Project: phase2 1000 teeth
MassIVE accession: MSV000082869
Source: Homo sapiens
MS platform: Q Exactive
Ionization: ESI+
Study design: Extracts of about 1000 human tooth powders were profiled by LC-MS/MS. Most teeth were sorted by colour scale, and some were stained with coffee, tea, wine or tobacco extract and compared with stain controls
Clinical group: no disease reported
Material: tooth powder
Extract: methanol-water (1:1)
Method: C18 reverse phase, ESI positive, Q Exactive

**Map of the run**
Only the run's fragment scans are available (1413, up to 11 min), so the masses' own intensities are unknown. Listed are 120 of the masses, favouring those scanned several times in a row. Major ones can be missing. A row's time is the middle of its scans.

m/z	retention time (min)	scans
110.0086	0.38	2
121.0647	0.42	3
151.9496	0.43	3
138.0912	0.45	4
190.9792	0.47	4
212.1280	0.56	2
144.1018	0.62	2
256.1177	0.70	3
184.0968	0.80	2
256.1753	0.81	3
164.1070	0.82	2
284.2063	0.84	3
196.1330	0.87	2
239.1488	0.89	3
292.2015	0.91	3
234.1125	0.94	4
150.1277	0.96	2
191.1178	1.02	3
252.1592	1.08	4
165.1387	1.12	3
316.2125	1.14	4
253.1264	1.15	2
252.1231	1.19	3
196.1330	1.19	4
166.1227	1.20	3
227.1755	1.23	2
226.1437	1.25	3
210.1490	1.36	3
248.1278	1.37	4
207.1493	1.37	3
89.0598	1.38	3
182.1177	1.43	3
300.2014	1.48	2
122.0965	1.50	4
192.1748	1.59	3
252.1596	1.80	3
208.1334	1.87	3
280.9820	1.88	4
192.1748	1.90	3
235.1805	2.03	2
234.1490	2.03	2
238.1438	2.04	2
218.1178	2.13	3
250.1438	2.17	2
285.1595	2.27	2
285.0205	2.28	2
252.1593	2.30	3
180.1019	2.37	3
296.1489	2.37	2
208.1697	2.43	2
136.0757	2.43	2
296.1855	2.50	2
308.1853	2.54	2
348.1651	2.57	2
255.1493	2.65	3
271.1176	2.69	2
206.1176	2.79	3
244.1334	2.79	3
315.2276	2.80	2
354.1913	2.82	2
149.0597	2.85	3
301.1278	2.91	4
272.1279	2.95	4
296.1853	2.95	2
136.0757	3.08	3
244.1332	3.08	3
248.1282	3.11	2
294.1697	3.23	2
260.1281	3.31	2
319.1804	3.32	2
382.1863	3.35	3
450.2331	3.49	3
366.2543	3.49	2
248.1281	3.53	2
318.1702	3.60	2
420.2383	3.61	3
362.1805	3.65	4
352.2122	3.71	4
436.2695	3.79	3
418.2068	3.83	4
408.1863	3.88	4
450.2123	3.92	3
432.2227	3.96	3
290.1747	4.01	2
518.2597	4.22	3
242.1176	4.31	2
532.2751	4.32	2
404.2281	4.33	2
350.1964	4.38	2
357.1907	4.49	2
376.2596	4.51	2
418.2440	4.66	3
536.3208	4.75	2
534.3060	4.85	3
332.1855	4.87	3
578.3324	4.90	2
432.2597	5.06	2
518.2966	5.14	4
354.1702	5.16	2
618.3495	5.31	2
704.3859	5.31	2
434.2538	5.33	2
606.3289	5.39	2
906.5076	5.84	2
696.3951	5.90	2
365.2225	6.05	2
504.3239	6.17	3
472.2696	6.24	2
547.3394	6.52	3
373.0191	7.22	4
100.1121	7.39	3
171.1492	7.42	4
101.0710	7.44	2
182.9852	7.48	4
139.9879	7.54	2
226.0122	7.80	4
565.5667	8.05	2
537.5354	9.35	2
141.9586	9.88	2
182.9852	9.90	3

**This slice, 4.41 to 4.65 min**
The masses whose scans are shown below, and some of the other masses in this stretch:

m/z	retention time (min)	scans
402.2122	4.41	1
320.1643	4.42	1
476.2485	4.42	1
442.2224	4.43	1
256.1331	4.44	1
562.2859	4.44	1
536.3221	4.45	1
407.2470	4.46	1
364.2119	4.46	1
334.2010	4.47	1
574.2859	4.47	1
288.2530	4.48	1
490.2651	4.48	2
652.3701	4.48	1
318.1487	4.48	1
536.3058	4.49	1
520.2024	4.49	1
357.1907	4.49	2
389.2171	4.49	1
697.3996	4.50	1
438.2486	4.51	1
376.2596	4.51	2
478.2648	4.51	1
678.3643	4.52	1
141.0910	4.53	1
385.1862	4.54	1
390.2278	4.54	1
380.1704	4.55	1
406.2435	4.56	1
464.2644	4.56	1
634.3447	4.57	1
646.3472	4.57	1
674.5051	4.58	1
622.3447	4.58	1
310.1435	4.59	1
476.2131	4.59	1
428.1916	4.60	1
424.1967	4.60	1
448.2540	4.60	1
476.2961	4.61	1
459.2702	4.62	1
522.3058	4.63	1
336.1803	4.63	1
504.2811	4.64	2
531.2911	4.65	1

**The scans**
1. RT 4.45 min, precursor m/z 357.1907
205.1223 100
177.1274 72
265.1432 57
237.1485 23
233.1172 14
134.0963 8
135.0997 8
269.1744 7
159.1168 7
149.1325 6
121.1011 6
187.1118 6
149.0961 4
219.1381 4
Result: Likely formula C18H28O7 ([M+H]+, ion C18H29O7+). (p = 0.86).
Peak assignments:
269.1744 = C15H25O4+ loss of C3H4O3
265.1432 = C15H21O4+ loss of C3H8O3
237.1485 = C14H21O3+
219.1381 = C14H19O2+
205.1223 = C13H17O2+
187.1118 = C13H15O+
177.1274 = C12H17O+
159.1168 = C12H15+
149.1325 = C11H17+
149.0961 = C10H13O+
121.1011 = C9H13+

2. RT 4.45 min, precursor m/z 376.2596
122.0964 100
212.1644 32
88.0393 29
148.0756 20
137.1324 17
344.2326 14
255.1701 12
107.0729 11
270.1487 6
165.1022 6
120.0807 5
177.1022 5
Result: Neutral losses: CH4O to 344.2326. Tentative formulas, best first: C21H34N3O3+ 0.73. If right, neutral C21H33N3O3, [M+H]+. Assuming C21H34N3O3+: fragment formulas: 344.2326 C20H30N3O2+, 255.1701 C13H23N2O3+, 212.1644 C12H22NO2+, 177.1022 C10H13N2O+, 165.1022 C9H13N2O+, 148.0756 C9H10NO+, 137.1324 C10H17+, 122.0964 C8H12N+, 120.0807 C8H10N+, 88.0393 C3H6NO2+.

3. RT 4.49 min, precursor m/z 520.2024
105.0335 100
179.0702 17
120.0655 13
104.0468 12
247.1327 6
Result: Best formula C22H30O13 as [M+NH4]+; not identified further.
Peak assignments:
247.1327 = C15H19O3+
179.0702 = C10H11O3+
105.0335 = C7H5O+

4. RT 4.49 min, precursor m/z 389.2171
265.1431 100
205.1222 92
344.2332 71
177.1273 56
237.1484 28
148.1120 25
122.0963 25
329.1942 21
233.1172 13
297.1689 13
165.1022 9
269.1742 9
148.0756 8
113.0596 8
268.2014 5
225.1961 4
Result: Best ion formula, uncertain: C19H33O8+. Another ion of the same compound would help confirm this. Some main peaks are unassigned, so the spectrum may be mixed.

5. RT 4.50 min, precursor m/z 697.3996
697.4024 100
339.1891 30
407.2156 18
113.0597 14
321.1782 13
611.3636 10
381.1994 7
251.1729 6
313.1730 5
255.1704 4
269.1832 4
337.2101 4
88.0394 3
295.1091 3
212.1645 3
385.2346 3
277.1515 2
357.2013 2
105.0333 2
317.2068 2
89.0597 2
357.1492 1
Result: Best ion formula, uncertain: C32H58N4NaO11+. (p = 0.53).
Peak assignments:
697.4024 = C32H58N4NaO11+ precursor
407.2156 = C19H32N2NaO6+
357.2013 = C17H29N2O6+
339.1891 = C15H28N2NaO5+
337.2101 = C16H30N2NaO4+
317.2068 = C15H29N2O5+
269.1832 = C12H26N2NaO3+
255.1704 = C13H23N2O3+
251.1729 = C12H24N2NaO2+
212.1645 = C12H22NO2+
113.0597 = C6H9O2+
105.0333 = C7H5O+
89.0597 = C4H9O2+
88.0394 = C3H6NO2+

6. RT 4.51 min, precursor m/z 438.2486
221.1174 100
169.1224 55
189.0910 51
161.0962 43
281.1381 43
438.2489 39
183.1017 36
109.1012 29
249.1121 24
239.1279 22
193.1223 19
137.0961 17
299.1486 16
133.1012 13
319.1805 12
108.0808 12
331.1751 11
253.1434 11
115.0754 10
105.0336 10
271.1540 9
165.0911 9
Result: Best ion formula, uncertain: C23H36NO7+. (p = 0.72).
Peak assignments:
438.2489 = C23H36NO7+ precursor
331.1751 = C16H27O7+
299.1486 = C15H23O6+
281.1381 = C15H21O5+
271.1540 = C14H23O5+
253.1434 = C14H21O4+
249.1121 = C14H17O4+
239.1279 = C13H19O4+
221.1174 = C13H17O3+
193.1223 = C12H17O2+
189.0910 = C12H13O2+
183.1017 = C10H15O3+
169.1224 = C10H17O2+
165.0911 = C10H13O2+
161.0962 = C11H13O+
137.0961 = C9H13O+
133.1012 = C10H13+
115.0754 = C6H11O2+
109.1012 = C8H13+
108.0808 = C7H10N+
105.0336 = C7H5O+

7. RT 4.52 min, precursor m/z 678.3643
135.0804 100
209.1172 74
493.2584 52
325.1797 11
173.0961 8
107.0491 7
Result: [M+NH4]+ of C39H48O9; best candidate, uncertain: CC(C)(c1ccc(OCC(O)CO)cc1)c1ccc(OCC(O)COc2ccc(C(C)(C)c3ccc(OCC(O)CO)cc3)cc2)cc1. (p = 0.56).
Chance of each structure for C39H48O9 [M+NH4]+:
CC(C)(c1ccc(OCC(O)CO)cc1)c1ccc(OCC(O)COc2ccc(C(C)(C)c3ccc(OCC(O)CO)cc3)cc2)cc1 (56%)
COC(O)COc1ccc(C(C)(C)c2ccc(OCC(O)COc3ccc(C(C)(C)c4ccc(OCC(O)OC)cc4)cc3)cc2)cc1 (9%)
not listed (35%)
Peak assignments:
493.2584 = C30H37O6+
325.1797 = C21H25O3+
209.1172 = C12H17O3+
173.0961 = C12H13O+
135.0804 = C9H11O+
107.0491 = C7H7O+

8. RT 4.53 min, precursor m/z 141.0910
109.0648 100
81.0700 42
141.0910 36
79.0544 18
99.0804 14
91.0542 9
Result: Ion formula C8H13O2+; adduct and structure open. (p = 1.00).
Peak assignments:
141.0910 = C8H13O2+ precursor
109.0648 = C7H9O+ loss of CH4O
99.0804 = C6H11O+ loss of C2H2O
91.0542 = C7H7+
81.0700 = C6H9+ loss of C2H4O2
79.0544 = C6H7+ loss of C2H6O2

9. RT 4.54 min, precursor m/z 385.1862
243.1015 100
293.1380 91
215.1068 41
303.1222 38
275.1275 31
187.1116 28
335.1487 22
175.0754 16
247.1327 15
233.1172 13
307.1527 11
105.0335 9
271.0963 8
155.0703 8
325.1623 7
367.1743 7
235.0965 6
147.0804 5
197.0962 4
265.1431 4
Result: Best ion formula, uncertain: C19H29O8+. (p = 0.81).
Peak assignments:
367.1743 = C19H27O7+ loss of H2O
335.1487 = C18H23O6+
307.1527 = C17H23O5+ loss of C2H6O3
303.1222 = C17H19O5+
293.1380 = C16H21O5+ loss of C3H8O3
275.1275 = C16H19O4+
271.0963 = C16H15O4+
265.1431 = C15H21O4+
247.1327 = C15H19O3+
235.0965 = C13H15O4+
233.1172 = C14H17O3+
197.0962 = C14H13O+
187.1116 = C13H15O+
175.0754 = C11H11O2+
155.0703 = C8H11O3+
147.0804 = C10H11O+
105.0335 = C7H5O+

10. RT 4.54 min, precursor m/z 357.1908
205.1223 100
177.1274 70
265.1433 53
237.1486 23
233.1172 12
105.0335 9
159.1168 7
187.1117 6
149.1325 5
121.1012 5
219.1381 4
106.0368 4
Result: Likely formula C18H28O7 ([M+H]+, ion C18H29O7+). (p = 0.86).
Peak assignments:
265.1433 = C15H21O4+ loss of C3H8O3
237.1486 = C14H21O3+
219.1381 = C14H19O2+
205.1223 = C13H17O2+
187.1117 = C13H15O+
177.1274 = C12H17O+
159.1168 = C12H15+
149.1325 = C11H17+
121.1012 = C9H13+
105.0335 = C7H5O+

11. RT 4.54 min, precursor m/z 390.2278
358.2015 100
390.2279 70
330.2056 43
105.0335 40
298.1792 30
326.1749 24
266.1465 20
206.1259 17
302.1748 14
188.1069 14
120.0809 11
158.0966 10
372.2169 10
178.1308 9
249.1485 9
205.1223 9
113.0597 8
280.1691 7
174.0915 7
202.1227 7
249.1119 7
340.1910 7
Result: Ion formula C22H32NO5+; adduct and structure open. (p = 0.91).
Peak assignments:
390.2279 = C22H32NO5+ precursor
372.2169 = C22H30NO4+ loss of H2O
358.2015 = C21H28NO4+ loss of CH4O
340.1910 = C21H26NO3+
330.2056 = C20H28NO3+ loss of C2H4O2
326.1749 = C20H24NO3+
302.1748 = C18H24NO3+ loss of C4H8O2
298.1792 = C19H24NO2+ loss of C3H8O3
280.1691 = C19H22NO+
249.1485 = C15H21O3+
249.1119 = C14H17O4+
205.1223 = C13H17O2+
202.1227 = C13H16NO+
188.1069 = C12H14NO+
174.0915 = C11H12NO+
158.0966 = C11H12N+
120.0809 = C8H10N+
113.0597 = C6H9O2+
105.0335 = C7H5O+

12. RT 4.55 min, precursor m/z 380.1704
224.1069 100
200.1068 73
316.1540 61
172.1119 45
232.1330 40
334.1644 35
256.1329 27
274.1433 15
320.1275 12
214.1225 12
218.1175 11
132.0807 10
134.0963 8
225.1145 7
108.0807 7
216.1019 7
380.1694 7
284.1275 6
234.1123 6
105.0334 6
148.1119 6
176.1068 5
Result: Likely formula C19H25NO7 ([M+H]+, ion C19H26NO7+). (p = 0.83).
Chance of each structure for C19H25NO7 [M+H]+:
Bruceolline M, CC(C)(O)C(=O)Cc1cn(C2OC(CO)C(O)C(O)C2O)c2ccccc12 (38%)
not listed (62%)
Peak assignments:
380.1694 = C19H26NO7+ precursor
334.1644 = C18H24NO5+ loss of CH2O2
316.1540 = C18H22NO4+ loss of CH2O2 + H2O
284.1275 = C17H18NO3+
274.1433 = C16H20NO3+
256.1329 = C16H18NO2+
234.1123 = C13H16NO3+
232.1330 = C14H18NO2+
218.1175 = C13H16NO2+
216.1019 = C13H14NO2+
214.1225 = C14H16NO+
200.1068 = C13H14NO+
176.1068 = C11H14NO+
172.1119 = C12H14N+
148.1119 = C10H14N+
134.0963 = C9H12N+
132.0807 = C9H10N+
108.0807 = C7H10N+
105.0334 = C7H5O+

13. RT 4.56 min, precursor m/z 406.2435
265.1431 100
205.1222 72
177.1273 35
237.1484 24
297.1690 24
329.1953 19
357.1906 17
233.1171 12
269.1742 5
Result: Likely formula C19H32O8 ([M+NH4]+, ion C19H36NO8+). (p = 0.96).
Peak assignments:
357.1906 = C18H29O7+
329.1953 = C17H29O6+ loss of C2H7NO2
297.1690 = C16H25O5+
269.1742 = C15H25O4+
205.1222 = C13H17O2+
177.1273 = C12H17O+

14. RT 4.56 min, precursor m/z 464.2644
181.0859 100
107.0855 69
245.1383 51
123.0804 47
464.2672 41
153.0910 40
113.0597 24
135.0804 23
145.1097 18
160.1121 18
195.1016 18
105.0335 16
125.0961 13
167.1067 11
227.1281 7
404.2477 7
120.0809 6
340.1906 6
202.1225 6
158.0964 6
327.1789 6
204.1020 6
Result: Best ion formula, uncertain: C25H38NO7+. (p = 0.77).
Peak assignments:
464.2672 = C25H38NO7+ precursor
327.1789 = C17H27O6+
245.1383 = C12H21O5+
227.1281 = C12H19O4+
204.1020 = C12H14NO2+
202.1225 = C13H16NO+
195.1016 = C11H15O3+
181.0859 = C10H13O3+
167.1067 = C10H15O2+
160.1121 = C11H14N+
158.0964 = C11H12N+
153.0910 = C9H13O2+
135.0804 = C9H11O+
125.0961 = C8H13O+
123.0804 = C8H11O+
120.0809 = C8H10N+
113.0597 = C6H9O2+
107.0855 = C8H11+
105.0335 = C7H5O+

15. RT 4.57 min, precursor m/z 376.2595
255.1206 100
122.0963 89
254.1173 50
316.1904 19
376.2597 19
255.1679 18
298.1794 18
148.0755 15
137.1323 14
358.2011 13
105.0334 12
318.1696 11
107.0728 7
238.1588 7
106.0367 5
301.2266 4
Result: Small ions: 137.1323 C10H17+, 122.0963 C8H12N+.

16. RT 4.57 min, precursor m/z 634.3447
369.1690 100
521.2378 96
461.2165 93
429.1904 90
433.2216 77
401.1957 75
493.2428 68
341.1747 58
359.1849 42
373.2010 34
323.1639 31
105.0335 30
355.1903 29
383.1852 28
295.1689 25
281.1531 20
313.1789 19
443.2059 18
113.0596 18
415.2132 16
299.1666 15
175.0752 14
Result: Small ions: 113.0596 C6H9O2+.

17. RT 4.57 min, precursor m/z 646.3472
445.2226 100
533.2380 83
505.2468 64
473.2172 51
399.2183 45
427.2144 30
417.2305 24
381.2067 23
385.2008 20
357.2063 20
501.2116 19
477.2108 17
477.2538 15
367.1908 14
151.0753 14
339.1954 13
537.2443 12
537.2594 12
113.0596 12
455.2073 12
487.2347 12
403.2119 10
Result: Small ions: 113.0596 C6H9O2+.

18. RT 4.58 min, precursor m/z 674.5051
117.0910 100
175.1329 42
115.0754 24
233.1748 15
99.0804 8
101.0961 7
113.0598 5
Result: Likely PPG (11), CC(O)COC(C)COC(C)COC(C)COC(C)COC(C)COC(C)COC(C)COC(C)COC(C)COC(C)CO (C33H68O12, [M+NH4]+). (p = 0.71). Likely class: Organooxygen compounds.
Chance of each structure for C33H68O12 [M+NH4]+:
PPG (11), CC(O)COC(C)COC(C)COC(C)COC(C)COC(C)COC(C)COC(C)COC(C)COC(C)COC(C)CO (71%)
not listed (29%)
Peak assignments:
233.1748 = C12H25O4+
175.1329 = C9H19O3+
117.0910 = C6H13O2+
115.0754 = C6H11O2+
113.0598 = C6H9O2+
101.0961 = C6H13O+
99.0804 = C6H11O+

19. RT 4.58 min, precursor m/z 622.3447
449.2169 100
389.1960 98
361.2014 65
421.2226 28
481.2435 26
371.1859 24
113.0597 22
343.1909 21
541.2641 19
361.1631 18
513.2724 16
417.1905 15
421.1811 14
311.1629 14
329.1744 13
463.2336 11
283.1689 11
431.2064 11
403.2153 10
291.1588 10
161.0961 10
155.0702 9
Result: Small ions: 155.0702 C8H11O3+, 113.0597 C6H9O2+.

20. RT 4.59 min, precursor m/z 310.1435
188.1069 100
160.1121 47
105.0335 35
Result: Ion formula C19H20NO3+; adduct and structure open. (p = 0.98).
Peak assignments:
188.1069 = C12H14NO+
160.1121 = C11H14N+
105.0335 = C7H5O+

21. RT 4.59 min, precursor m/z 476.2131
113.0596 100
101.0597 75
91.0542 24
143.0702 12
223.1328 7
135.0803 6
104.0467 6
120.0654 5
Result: Best ion formula, uncertain: C21H34NO11+. (p = 0.59).
Peak assignments:
223.1328 = C13H19O3+
143.0702 = C7H11O3+
135.0803 = C9H11O+
113.0596 = C6H9O2+
101.0597 = C5H9O2+
91.0542 = C7H7+

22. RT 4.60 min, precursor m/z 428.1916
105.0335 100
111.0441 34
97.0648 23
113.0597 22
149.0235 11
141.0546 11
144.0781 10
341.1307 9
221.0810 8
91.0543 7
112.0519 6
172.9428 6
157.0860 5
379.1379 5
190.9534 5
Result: Tentative formulas, best first: C20H30NO9+ 0.80. If right, neutral C20H26O9, [M+NH4]+. Assuming C20H30NO9+: assigned product ions: 379.1379 C19H23O8+, 221.0810 C12H13O4+, 157.0860 C8H13O3+, 149.0235 C8H5O3+, 141.0546 C7H9O3+, 113.0597 C6H9O2+, 111.0441 C6H7O2+, 105.0335 C7H5O+, 97.0648 C6H9O+, 91.0543 C7H7+.

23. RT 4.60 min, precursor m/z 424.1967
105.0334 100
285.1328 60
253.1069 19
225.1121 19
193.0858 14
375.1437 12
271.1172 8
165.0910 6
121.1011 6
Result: Likely formula C21H26O8 ([M+NH4]+, ion C21H30NO8+). (p = 0.99).
Peak assignments:
375.1437 = C20H23O7+
285.1328 = C14H21O6+
271.1172 = C13H19O6+
253.1069 = C13H17O5+
225.1121 = C12H17O4+
193.0858 = C11H13O3+
165.0910 = C10H13O2+
121.1011 = C9H13+
105.0334 = C7H5O+

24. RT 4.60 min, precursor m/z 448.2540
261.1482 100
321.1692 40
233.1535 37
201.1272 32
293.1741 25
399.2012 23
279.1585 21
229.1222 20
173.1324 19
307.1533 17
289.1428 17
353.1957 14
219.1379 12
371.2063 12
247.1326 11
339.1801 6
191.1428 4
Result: Likely formula C21H34O9 ([M+NH4]+, ion C21H38NO9+). (p = 0.97).
Peak assignments:
399.2012 = C20H31O8+
371.2063 = C19H31O7+ loss of C2H7NO2
353.1957 = C19H29O6+
339.1801 = C18H27O6+
321.1692 = C18H25O5+
233.1535 = C15H21O2+
229.1222 = C15H17O2+
219.1379 = C14H19O2+
201.1272 = C14H17O+
191.1428 = C13H19O+
173.1324 = C13H17+

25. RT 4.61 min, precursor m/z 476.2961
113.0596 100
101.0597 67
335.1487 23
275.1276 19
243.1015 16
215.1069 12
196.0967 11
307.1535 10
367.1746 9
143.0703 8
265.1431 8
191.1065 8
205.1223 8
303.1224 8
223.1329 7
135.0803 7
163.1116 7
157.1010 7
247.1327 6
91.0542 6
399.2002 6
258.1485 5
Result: Likely formula C22H38N2O8 ([M+NH4]+, ion C22H42N3O8+). Another ion of the same compound would help confirm this. (p = 0.71).
Peak assignments:
258.1485 = C16H20NO2+
247.1327 = C15H19O3+
243.1015 = C15H15O3+
223.1329 = C13H19O3+
215.1069 = C14H15O2+
205.1223 = C13H17O2+
196.0967 = C10H14NO3+
191.1065 = C12H15O2+
163.1116 = C11H15O+
157.1010 = C12H13+
143.0703 = C7H11O3+
135.0803 = C9H11O+
113.0596 = C6H9O2+
101.0597 = C5H9O2+
91.0542 = C7H7+

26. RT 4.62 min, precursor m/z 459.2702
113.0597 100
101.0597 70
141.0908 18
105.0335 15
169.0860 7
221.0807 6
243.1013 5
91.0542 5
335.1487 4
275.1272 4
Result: Comes out with scan 25, and the two masses fit one molecule, C22H38N2O8, as [M+NH4]+ there and [M+H]+ here. The ion is then C22H39N2O8+.
Peak assignments:
243.1013 = C15H15O3+
221.0807 = C12H13O4+
169.0860 = C9H13O3+
141.0908 = C8H13O2+
113.0597 = C6H9O2+
105.0335 = C7H5O+
101.0597 = C5H9O2+
91.0542 = C7H7+

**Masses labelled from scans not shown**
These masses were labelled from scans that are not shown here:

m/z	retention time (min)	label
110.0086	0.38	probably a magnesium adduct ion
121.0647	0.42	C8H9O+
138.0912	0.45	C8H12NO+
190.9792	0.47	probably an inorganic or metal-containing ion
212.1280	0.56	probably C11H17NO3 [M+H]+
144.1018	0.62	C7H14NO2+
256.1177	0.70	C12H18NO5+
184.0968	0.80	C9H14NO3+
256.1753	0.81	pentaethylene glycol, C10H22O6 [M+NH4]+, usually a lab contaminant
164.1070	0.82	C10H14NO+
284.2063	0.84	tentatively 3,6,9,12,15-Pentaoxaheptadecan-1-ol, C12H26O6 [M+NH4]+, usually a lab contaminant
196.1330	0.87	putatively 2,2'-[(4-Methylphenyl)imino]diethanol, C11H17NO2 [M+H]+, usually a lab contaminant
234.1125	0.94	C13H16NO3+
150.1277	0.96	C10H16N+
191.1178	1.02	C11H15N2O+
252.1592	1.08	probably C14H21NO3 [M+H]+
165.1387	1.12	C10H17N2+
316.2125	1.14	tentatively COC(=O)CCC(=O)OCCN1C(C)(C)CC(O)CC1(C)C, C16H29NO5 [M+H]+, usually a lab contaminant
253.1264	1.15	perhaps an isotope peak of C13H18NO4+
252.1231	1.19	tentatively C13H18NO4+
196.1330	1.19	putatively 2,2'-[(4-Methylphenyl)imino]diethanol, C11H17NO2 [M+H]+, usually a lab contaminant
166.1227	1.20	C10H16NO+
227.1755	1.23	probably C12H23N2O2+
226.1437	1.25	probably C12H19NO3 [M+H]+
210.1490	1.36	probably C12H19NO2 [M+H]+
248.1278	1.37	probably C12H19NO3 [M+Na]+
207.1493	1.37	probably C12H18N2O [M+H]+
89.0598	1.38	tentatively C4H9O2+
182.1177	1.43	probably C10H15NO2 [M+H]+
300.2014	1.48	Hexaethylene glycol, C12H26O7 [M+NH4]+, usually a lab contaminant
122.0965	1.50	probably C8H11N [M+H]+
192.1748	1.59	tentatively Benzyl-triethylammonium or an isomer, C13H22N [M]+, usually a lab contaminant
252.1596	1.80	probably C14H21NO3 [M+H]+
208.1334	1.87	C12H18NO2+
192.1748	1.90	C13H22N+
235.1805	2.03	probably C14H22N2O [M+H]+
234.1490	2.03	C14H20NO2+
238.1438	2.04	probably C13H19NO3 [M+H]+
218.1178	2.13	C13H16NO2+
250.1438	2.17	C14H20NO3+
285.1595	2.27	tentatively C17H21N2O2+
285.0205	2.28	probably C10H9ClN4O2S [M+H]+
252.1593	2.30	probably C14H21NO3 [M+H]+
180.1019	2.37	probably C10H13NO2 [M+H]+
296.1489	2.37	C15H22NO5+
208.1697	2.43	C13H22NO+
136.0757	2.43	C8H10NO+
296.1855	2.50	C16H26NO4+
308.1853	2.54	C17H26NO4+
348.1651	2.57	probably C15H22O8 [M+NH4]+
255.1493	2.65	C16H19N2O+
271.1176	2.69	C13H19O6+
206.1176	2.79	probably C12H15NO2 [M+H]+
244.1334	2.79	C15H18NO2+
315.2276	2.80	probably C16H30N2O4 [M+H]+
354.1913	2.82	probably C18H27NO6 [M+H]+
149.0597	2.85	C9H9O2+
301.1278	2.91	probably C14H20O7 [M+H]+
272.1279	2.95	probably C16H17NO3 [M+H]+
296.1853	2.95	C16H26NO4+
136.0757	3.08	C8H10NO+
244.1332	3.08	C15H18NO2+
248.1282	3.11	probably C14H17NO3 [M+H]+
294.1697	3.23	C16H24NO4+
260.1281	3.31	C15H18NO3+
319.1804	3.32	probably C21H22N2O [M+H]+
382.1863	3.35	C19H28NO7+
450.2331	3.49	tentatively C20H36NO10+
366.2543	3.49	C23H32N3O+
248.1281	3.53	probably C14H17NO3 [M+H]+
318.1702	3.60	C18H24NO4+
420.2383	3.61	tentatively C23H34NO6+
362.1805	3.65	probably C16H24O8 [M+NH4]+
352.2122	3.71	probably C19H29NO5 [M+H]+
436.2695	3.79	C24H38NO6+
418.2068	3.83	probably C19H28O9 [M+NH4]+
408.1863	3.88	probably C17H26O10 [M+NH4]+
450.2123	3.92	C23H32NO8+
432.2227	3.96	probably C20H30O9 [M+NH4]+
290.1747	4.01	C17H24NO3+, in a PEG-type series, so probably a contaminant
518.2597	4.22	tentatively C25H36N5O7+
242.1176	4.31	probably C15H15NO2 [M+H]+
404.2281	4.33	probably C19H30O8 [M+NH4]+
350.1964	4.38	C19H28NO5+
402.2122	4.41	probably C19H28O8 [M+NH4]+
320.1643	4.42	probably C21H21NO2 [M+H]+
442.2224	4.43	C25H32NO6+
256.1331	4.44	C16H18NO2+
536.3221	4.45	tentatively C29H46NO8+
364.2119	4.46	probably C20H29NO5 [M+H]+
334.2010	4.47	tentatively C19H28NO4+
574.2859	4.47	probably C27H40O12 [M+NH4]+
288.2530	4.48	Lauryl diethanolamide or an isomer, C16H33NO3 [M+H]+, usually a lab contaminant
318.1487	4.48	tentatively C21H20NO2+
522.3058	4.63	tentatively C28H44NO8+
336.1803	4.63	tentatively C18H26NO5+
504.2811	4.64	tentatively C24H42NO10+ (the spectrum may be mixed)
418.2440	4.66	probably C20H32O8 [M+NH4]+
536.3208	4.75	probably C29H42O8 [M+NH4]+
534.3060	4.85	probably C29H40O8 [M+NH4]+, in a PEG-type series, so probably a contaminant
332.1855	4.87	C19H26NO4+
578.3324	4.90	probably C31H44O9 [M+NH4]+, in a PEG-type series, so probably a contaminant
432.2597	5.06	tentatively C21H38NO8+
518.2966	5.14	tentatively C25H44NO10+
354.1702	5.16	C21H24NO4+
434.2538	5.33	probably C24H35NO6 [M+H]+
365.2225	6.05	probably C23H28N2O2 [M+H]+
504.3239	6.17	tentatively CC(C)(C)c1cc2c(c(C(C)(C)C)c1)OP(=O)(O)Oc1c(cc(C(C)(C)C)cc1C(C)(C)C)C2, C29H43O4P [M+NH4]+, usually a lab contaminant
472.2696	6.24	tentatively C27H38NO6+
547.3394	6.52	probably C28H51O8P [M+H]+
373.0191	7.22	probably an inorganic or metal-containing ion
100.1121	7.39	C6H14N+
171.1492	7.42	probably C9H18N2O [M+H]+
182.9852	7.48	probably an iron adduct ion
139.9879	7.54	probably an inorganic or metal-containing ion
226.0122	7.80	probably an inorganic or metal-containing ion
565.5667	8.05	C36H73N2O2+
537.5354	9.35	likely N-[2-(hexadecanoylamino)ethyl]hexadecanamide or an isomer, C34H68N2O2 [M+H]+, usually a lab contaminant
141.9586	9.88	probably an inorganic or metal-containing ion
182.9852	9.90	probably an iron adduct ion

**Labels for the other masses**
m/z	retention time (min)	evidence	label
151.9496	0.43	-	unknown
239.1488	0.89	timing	probably [M+H]+ of the molecule that gives 256.1753 (pentaethylene glycol), usually a lab contaminant
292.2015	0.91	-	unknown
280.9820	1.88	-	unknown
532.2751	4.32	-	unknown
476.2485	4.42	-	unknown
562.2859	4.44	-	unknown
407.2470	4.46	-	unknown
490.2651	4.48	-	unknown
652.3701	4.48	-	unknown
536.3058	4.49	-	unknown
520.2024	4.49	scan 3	probably C22H30O13 [M+NH4]+
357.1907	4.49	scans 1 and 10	probably C18H28O7 [M+H]+
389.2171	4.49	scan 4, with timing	probably [M+H]+ of the molecule that gives 406.2435 (C19H32O8)
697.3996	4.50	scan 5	tentatively C32H58N4NaO11+
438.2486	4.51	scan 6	tentatively C23H36NO7+
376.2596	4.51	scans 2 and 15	unknown
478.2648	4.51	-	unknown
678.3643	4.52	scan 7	tentatively CC(C)(c1ccc(OCC(O)CO)cc1)c1ccc(OCC(O)COc2ccc(C(C)(C)c3ccc(OCC(O)CO)cc3)cc2)cc1, C39H48O9 [M+NH4]+, usually a lab contaminant
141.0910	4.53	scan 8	C8H13O2+
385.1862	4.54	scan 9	tentatively C19H29O8+
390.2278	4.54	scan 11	C22H32NO5+
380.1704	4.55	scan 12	probably C19H25NO7 [M+H]+
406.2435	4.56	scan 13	probably C19H32O8 [M+NH4]+
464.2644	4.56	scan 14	tentatively C25H38NO7+
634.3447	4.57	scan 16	unknown
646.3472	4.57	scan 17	unknown
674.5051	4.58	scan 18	likely PPG (11), C33H68O12 [M+NH4]+, usually a lab contaminant
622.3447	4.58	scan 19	unknown
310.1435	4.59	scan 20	C19H20NO3+
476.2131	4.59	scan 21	tentatively C21H34NO11+
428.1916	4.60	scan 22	unknown
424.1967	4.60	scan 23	probably C21H26O8 [M+NH4]+
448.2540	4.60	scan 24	probably C21H34O9 [M+NH4]+
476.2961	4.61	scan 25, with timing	probably [M+NH4]+ of the molecule that gives 459.2702 (C22H38N2O8)
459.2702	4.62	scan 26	probably C22H38N2O8 [M+H]+
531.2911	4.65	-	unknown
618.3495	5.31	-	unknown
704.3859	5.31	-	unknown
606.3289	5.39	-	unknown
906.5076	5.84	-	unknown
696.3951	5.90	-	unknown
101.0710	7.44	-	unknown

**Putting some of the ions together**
- At 0.81 min, 2 masses probably come from one molecule, pentaethylene glycol (C10H22O6), usually a lab contaminant: 256.1753 [M+NH4]+ and 239.1488 [M+H]+.
- At 4.56 min, 2 masses probably come from one molecule, C19H32O8: 406.2435 [M+NH4]+ and 389.2171 [M+H]+.
- At 4.62 min, 2 masses probably come from one molecule, C22H38N2O8: 459.2702 [M+H]+ and 476.2961 [M+NH4]+.